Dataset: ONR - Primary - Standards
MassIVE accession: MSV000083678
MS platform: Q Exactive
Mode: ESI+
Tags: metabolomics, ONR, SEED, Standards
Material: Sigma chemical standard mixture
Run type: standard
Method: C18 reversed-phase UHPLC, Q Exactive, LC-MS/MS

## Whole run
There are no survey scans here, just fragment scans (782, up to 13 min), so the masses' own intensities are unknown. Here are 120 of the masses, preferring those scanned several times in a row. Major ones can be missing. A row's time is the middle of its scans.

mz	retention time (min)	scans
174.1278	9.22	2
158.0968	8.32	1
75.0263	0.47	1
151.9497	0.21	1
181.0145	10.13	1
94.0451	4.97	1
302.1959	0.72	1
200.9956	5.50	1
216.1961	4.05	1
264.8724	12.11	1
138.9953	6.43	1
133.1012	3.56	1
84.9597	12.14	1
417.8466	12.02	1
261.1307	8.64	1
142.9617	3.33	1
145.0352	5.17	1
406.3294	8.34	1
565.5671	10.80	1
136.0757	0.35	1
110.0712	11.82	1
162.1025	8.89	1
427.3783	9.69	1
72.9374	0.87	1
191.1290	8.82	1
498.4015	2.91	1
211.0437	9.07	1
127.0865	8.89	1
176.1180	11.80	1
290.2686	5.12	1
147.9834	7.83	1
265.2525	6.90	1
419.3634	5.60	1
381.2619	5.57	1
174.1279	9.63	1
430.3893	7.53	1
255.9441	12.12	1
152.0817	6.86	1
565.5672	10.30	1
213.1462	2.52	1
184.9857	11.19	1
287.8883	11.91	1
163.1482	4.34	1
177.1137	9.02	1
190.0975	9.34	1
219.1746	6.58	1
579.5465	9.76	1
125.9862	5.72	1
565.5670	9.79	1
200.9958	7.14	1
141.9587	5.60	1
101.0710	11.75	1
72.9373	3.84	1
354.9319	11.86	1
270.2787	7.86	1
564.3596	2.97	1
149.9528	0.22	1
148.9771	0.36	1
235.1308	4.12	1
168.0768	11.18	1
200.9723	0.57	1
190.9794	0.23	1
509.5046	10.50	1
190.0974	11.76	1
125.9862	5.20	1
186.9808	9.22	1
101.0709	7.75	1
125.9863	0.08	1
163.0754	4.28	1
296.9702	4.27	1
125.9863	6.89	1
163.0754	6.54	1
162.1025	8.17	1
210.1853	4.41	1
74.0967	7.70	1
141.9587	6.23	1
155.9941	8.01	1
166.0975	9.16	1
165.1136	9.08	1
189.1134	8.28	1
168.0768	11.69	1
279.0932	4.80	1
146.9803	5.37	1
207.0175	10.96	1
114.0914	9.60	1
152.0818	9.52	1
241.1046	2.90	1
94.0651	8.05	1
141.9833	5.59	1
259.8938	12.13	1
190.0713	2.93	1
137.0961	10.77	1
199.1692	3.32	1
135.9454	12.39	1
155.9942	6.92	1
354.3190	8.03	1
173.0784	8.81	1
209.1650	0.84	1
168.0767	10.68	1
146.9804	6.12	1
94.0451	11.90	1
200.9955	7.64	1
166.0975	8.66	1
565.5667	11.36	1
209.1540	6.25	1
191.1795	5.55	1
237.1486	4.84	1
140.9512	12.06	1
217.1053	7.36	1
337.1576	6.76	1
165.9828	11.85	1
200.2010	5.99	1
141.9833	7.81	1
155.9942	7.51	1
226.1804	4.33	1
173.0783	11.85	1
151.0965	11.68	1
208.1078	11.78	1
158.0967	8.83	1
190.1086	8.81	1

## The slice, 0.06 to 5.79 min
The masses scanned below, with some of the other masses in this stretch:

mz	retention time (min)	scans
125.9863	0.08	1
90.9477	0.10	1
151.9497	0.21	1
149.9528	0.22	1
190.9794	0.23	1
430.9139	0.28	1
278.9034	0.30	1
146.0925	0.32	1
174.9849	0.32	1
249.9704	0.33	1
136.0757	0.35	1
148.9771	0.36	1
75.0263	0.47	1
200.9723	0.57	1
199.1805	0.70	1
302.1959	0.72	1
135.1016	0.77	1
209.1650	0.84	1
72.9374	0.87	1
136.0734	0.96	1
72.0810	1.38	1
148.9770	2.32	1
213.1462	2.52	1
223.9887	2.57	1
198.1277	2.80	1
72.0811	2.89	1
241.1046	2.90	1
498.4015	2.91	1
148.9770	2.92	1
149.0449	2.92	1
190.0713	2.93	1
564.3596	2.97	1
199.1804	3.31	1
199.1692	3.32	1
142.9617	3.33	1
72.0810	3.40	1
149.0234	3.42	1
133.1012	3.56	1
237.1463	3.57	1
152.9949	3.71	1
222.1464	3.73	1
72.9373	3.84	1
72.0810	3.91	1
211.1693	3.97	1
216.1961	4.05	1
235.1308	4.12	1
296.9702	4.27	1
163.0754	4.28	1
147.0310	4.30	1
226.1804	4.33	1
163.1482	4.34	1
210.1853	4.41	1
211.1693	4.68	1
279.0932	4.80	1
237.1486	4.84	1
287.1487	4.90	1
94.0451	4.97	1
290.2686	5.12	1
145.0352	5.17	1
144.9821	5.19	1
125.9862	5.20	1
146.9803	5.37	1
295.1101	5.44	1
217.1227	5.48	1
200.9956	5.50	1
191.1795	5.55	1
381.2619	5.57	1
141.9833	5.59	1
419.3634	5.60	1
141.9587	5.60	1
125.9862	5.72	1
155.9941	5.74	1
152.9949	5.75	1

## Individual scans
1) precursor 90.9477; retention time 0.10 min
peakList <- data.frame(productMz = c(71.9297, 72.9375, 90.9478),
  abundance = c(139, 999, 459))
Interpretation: Likely inorganic or metal-containing ion. Confidence 0.65.

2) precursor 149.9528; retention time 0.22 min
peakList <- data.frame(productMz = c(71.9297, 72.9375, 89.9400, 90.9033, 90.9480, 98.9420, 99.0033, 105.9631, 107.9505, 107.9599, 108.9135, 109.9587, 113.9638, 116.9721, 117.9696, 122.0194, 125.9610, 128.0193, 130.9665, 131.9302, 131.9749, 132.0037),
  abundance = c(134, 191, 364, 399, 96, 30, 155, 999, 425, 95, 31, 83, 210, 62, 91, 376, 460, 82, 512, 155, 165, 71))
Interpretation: Likely inorganic or metal-containing ion. Confidence 0.80.

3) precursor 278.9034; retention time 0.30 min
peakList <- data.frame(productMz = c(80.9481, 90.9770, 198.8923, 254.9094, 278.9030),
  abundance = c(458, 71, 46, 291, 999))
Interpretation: Likely inorganic or metal-containing ion. Confidence 0.65.

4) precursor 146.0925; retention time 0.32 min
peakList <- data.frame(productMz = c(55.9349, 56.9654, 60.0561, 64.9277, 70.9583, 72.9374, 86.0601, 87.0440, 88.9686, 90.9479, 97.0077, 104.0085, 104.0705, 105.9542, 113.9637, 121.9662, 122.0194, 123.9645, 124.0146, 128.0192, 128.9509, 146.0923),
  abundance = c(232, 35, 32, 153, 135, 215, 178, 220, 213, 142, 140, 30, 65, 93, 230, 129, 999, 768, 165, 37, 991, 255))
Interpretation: C5H12N3O2+; most likely C5H11N3O2 as [M+H]+. No structure assigned. Some main peaks are unassigned, so the spectrum may be mixed.

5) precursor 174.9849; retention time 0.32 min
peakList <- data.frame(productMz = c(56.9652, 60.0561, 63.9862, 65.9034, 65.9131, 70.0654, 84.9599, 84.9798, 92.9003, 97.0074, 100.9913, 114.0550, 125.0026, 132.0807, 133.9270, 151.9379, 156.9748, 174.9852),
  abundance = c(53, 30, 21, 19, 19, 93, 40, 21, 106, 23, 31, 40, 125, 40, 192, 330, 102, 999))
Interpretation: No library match. No confident formula. Neutral losses: H2O to 156.9748.

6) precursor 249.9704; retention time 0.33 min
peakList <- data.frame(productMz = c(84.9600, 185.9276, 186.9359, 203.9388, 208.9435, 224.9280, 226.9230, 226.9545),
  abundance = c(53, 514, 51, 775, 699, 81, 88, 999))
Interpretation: Likely inorganic or metal-containing ion. Confidence 0.80.

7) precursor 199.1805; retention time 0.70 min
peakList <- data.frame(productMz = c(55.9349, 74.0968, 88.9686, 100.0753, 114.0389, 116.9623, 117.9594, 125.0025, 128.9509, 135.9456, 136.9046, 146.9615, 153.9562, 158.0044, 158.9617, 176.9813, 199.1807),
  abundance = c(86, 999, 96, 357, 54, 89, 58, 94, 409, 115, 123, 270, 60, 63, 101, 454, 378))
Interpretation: C11H23N2O+; most likely C11H22N2O as [M+H]+. No structure assigned.

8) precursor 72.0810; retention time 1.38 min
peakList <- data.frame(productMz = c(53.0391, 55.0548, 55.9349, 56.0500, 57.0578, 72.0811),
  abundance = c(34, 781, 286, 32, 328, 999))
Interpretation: C4H10N+; most likely C4H9N as [M+H]+. No structure assigned. A better scan would help confirm this. Confidence 0.79.
Peaks: 72.0811 = precursor; 56.0500 = C3H6N+ loss of CH4; 55.0548 = C4H7+ loss of NH3
Candidates for C4H9N [M+H]+, with the chance of each: Pyrrolidine, C1CCNC1 28%; 3-Buten-1-amine, C=CCCN 3%; methanidyl(prop-2-enyl)azanium, C=CC[NH2+][CH2-] 3%; other 66%

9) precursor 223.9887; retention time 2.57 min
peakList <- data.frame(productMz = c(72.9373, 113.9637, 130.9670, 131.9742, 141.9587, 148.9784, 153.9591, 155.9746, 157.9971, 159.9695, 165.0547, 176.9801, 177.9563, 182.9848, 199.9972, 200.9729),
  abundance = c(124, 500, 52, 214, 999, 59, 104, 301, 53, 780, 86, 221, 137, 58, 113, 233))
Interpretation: Likely inorganic or metal-containing ion. Confidence 0.80.

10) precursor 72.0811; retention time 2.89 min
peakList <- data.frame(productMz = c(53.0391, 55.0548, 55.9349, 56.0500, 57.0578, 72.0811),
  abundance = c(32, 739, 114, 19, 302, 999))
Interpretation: C4H10N+; most likely C4H9N as [M+H]+. No structure assigned. Confidence 0.91.
Peaks: 72.0811 = precursor; 55.0548 = C4H7+ loss of NH3
Candidates, with the chance of each: Pyrrolidine, C1CCNC1 as [M+H]+ 39%; 1-amino-2-methylpropan-2-ol, CC(C)(O)CN as [M+H-H2O]+ 5%; other 56%

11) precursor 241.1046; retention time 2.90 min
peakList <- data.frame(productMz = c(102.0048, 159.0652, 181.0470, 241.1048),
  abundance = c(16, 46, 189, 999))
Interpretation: C10H18NaO5+; most likely C10H18O5 as [M+Na]+. No structure assigned. Confidence 0.79.
Peaks: 241.1048 = precursor; 181.0470 = C7H10NaO4+ loss of C3H8O; 159.0652 = C7H11O4+ loss of C3H7NaO

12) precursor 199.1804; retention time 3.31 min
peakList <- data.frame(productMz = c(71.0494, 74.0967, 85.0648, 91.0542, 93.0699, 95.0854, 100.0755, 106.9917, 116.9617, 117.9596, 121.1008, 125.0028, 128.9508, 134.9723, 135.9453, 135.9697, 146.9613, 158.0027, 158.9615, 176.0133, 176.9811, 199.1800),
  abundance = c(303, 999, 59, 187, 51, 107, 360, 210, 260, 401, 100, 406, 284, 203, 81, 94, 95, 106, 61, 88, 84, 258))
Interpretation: Best ion formula, uncertain: C11H23N2O+. Confidence 0.57.
Peaks: 199.1800 = precursor; 121.1008 = C9H13+; 100.0755 = C5H10NO+ loss of C6H13N; 95.0854 = C7H11+; 93.0699 = C7H9+; 91.0542 = C7H7+; 85.0648 = C5H9O+; 74.0967 = C4H12N+; 71.0494 = C4H7O+
Candidates for C11H22N2O [M+H]+, with the chance of each: 3-cyclohexyl-1,1-diethylurea, CCN(CC)C(=O)NC1CCCCC1 20%; other 80%

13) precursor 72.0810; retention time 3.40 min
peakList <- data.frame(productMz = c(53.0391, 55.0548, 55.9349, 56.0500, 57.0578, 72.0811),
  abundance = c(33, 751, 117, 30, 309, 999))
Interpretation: C4H10N+; most likely C4H9N as [M+H]+. No structure assigned. Confidence 0.91.
Peaks: 72.0811 = precursor; 56.0500 = C3H6N+ loss of CH4; 55.0548 = C4H7+ loss of NH3
Candidates, with the chance of each: Pyrrolidine, C1CCNC1 as [M+H]+ 39%; 1-amino-2-methylpropan-2-ol, CC(C)(O)CN as [M+H-H2O]+ 5%; other 56%

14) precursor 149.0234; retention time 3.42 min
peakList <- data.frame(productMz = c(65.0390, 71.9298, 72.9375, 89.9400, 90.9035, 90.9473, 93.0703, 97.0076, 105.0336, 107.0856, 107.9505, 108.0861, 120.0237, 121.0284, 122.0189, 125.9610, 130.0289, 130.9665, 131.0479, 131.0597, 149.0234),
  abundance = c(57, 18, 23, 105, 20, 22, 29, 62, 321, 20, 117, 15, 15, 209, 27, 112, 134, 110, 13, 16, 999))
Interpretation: Ion formula C8H5O3+; adduct and structure open.

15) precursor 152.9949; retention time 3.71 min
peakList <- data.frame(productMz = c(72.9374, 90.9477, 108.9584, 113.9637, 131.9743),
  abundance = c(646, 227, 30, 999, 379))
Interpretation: Likely inorganic or metal-containing ion. Confidence 0.80.

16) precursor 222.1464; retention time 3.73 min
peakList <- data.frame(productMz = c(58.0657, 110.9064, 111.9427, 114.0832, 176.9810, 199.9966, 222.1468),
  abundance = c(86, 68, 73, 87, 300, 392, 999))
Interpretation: Best ion formula, uncertain: C11H21NNaO2+. This ion alone may not settle the call.

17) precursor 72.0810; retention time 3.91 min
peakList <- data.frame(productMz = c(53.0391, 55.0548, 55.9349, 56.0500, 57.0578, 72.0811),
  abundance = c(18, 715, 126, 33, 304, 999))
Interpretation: C4H10N+; most likely C4H9N as [M+H]+. No structure assigned. Confidence 0.91.
Peaks: 72.0811 = precursor; 56.0500 = C3H6N+ loss of CH4; 55.0548 = C4H7+ loss of NH3
Candidates, with the chance of each: Pyrrolidine, C1CCNC1 as [M+H]+ 39%; 1-amino-2-methylpropan-2-ol, CC(C)(O)CN as [M+H-H2O]+ 5%; other 56%

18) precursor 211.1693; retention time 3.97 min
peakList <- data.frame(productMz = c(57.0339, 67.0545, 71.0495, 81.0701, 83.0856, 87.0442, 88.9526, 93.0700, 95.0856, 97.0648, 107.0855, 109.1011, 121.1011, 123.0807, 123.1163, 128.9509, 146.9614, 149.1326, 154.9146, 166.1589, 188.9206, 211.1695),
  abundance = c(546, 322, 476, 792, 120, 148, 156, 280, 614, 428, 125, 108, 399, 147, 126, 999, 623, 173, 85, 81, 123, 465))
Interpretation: Best ion formula, uncertain: C13H23O2+. Confidence 0.85.
Peaks: 211.1695 = precursor; 149.1326 = C11H17+ loss of C2H6O2; 123.1163 = C9H15+ loss of C4H8O2; 123.0807 = C8H11O+ loss of C5H12O; 121.1011 = C9H13+ loss of C4H10O2; 109.1011 = C8H13+; 107.0855 = C8H11+; 97.0648 = C6H9O+; 95.0856 = C7H11+; 93.0700 = C7H9+; 87.0442 = C4H7O2+; 83.0856 = C6H11+; 81.0701 = C6H9+; 71.0495 = C4H7O+; 67.0545 = C5H7+; 57.0339 = C3H5O+

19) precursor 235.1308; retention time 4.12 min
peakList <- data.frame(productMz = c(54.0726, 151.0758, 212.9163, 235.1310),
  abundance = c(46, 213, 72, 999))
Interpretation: Best ion formula, uncertain: C12H20NaO3+. Confidence 0.64.
Peaks: 235.1310 = precursor; 151.0758 = C9H11O2+

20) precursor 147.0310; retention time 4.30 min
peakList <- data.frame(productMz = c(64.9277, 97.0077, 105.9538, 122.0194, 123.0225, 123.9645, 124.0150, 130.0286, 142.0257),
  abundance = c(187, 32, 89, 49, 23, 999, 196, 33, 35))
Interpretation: Likely inorganic or metal-containing ion. Confidence 0.80.

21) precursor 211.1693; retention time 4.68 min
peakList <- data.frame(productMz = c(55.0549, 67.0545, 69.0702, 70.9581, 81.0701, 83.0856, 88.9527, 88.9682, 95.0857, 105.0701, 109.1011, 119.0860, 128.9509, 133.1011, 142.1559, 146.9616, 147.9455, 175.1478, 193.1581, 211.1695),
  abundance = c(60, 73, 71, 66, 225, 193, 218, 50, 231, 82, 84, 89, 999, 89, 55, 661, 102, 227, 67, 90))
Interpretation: Best ion formula, uncertain: C13H23O2+. Some main peaks are unassigned, so the spectrum may be mixed.

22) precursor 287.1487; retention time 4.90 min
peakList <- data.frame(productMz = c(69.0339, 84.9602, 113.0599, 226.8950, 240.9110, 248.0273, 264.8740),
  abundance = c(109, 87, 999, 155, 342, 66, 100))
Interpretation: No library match. No confident formula.

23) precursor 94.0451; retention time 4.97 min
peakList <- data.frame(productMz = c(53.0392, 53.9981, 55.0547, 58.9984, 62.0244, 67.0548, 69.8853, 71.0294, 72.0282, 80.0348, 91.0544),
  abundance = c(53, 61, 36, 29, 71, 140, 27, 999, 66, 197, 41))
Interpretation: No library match. No confident formula.

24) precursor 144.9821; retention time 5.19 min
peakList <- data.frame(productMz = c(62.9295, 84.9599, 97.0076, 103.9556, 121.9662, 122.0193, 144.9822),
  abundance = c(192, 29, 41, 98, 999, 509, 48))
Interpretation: Likely inorganic or metal-containing ion. Confidence 0.80.

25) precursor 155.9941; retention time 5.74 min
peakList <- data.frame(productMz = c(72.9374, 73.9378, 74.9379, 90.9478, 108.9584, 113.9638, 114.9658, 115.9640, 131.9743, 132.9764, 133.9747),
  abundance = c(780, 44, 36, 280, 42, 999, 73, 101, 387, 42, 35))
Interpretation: Likely inorganic or metal-containing ion. Confidence 0.80.

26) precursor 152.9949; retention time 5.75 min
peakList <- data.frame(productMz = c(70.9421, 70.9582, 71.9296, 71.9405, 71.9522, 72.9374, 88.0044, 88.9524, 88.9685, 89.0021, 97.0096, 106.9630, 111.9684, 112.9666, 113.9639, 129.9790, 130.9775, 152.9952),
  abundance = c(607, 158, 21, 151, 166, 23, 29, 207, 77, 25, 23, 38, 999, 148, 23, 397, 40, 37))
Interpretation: Likely inorganic or metal-containing ion. Confidence 0.80.

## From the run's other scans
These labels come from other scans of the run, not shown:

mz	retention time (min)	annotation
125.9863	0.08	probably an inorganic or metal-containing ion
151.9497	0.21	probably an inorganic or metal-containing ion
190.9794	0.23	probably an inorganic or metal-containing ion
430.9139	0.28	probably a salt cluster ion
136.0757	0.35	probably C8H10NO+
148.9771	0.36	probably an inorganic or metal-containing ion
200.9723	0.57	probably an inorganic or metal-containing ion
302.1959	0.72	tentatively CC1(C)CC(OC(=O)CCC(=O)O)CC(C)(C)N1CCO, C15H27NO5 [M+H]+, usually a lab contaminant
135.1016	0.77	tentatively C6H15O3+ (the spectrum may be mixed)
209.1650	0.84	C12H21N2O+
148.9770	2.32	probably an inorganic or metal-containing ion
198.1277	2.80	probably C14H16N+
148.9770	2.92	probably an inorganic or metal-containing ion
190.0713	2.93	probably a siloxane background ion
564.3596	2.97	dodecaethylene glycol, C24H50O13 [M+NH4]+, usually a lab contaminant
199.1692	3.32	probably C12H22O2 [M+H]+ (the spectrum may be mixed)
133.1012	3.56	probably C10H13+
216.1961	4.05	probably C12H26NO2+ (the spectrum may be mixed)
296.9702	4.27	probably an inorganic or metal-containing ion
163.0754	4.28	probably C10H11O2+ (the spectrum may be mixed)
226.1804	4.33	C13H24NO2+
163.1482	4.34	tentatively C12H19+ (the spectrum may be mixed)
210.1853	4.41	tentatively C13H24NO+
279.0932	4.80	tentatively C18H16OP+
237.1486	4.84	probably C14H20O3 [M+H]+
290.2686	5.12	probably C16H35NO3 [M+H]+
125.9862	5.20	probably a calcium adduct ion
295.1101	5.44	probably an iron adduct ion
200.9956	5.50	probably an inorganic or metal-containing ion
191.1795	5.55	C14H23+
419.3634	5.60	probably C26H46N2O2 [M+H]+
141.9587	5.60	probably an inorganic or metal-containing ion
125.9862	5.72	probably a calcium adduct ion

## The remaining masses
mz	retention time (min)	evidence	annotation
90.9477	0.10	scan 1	probably an inorganic or metal-containing ion
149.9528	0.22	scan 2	probably an inorganic or metal-containing ion
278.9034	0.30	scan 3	probably an inorganic or metal-containing ion
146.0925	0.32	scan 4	probably C5H11N3O2 [M+H]+ (the spectrum may be mixed)
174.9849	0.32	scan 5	unknown
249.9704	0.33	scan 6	probably an inorganic or metal-containing ion
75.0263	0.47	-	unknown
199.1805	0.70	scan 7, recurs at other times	probably C11H22N2O [M+H]+ (perhaps background, or a peak's tail)
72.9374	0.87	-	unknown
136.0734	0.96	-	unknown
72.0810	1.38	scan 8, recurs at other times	probably C4H9N [M+H]+ (perhaps background, or a peak's tail)
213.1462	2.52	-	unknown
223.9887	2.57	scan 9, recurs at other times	probably an inorganic or metal-containing ion (perhaps background, or a peak's tail)
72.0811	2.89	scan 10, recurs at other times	probably C4H9N [M+H]+ (perhaps background, or a peak's tail)
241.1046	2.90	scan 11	probably C10H18O5 [M+Na]+
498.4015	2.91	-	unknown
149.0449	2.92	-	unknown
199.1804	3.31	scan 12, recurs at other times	tentatively C11H23N2O+ (perhaps background, or a peak's tail)
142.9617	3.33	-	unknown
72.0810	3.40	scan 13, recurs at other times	probably C4H9N [M+H]+ (perhaps background, or a peak's tail)
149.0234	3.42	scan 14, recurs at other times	probably C8H5O3+ (perhaps background, or a peak's tail)
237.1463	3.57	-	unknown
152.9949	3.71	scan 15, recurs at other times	probably an inorganic or metal-containing ion (perhaps background, or a peak's tail)
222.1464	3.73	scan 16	tentatively C11H21NNaO2+
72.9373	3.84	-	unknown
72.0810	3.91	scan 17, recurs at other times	probably C4H9N [M+H]+ (perhaps background, or a peak's tail)
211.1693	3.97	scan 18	tentatively C13H23O2+
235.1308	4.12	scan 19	tentatively C12H20NaO3+
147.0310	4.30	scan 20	probably an inorganic or metal-containing ion
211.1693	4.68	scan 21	tentatively C13H23O2+ (the spectrum may be mixed)
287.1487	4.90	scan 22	unknown
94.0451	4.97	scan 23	unknown
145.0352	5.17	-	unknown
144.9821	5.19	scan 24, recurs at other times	probably an inorganic or metal-containing ion (perhaps background, or a peak's tail)
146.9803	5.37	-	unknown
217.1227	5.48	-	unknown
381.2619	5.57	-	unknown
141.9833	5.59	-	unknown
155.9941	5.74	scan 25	probably an inorganic or metal-containing ion
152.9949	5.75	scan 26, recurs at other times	probably an inorganic or metal-containing ion (perhaps background, or a peak's tail)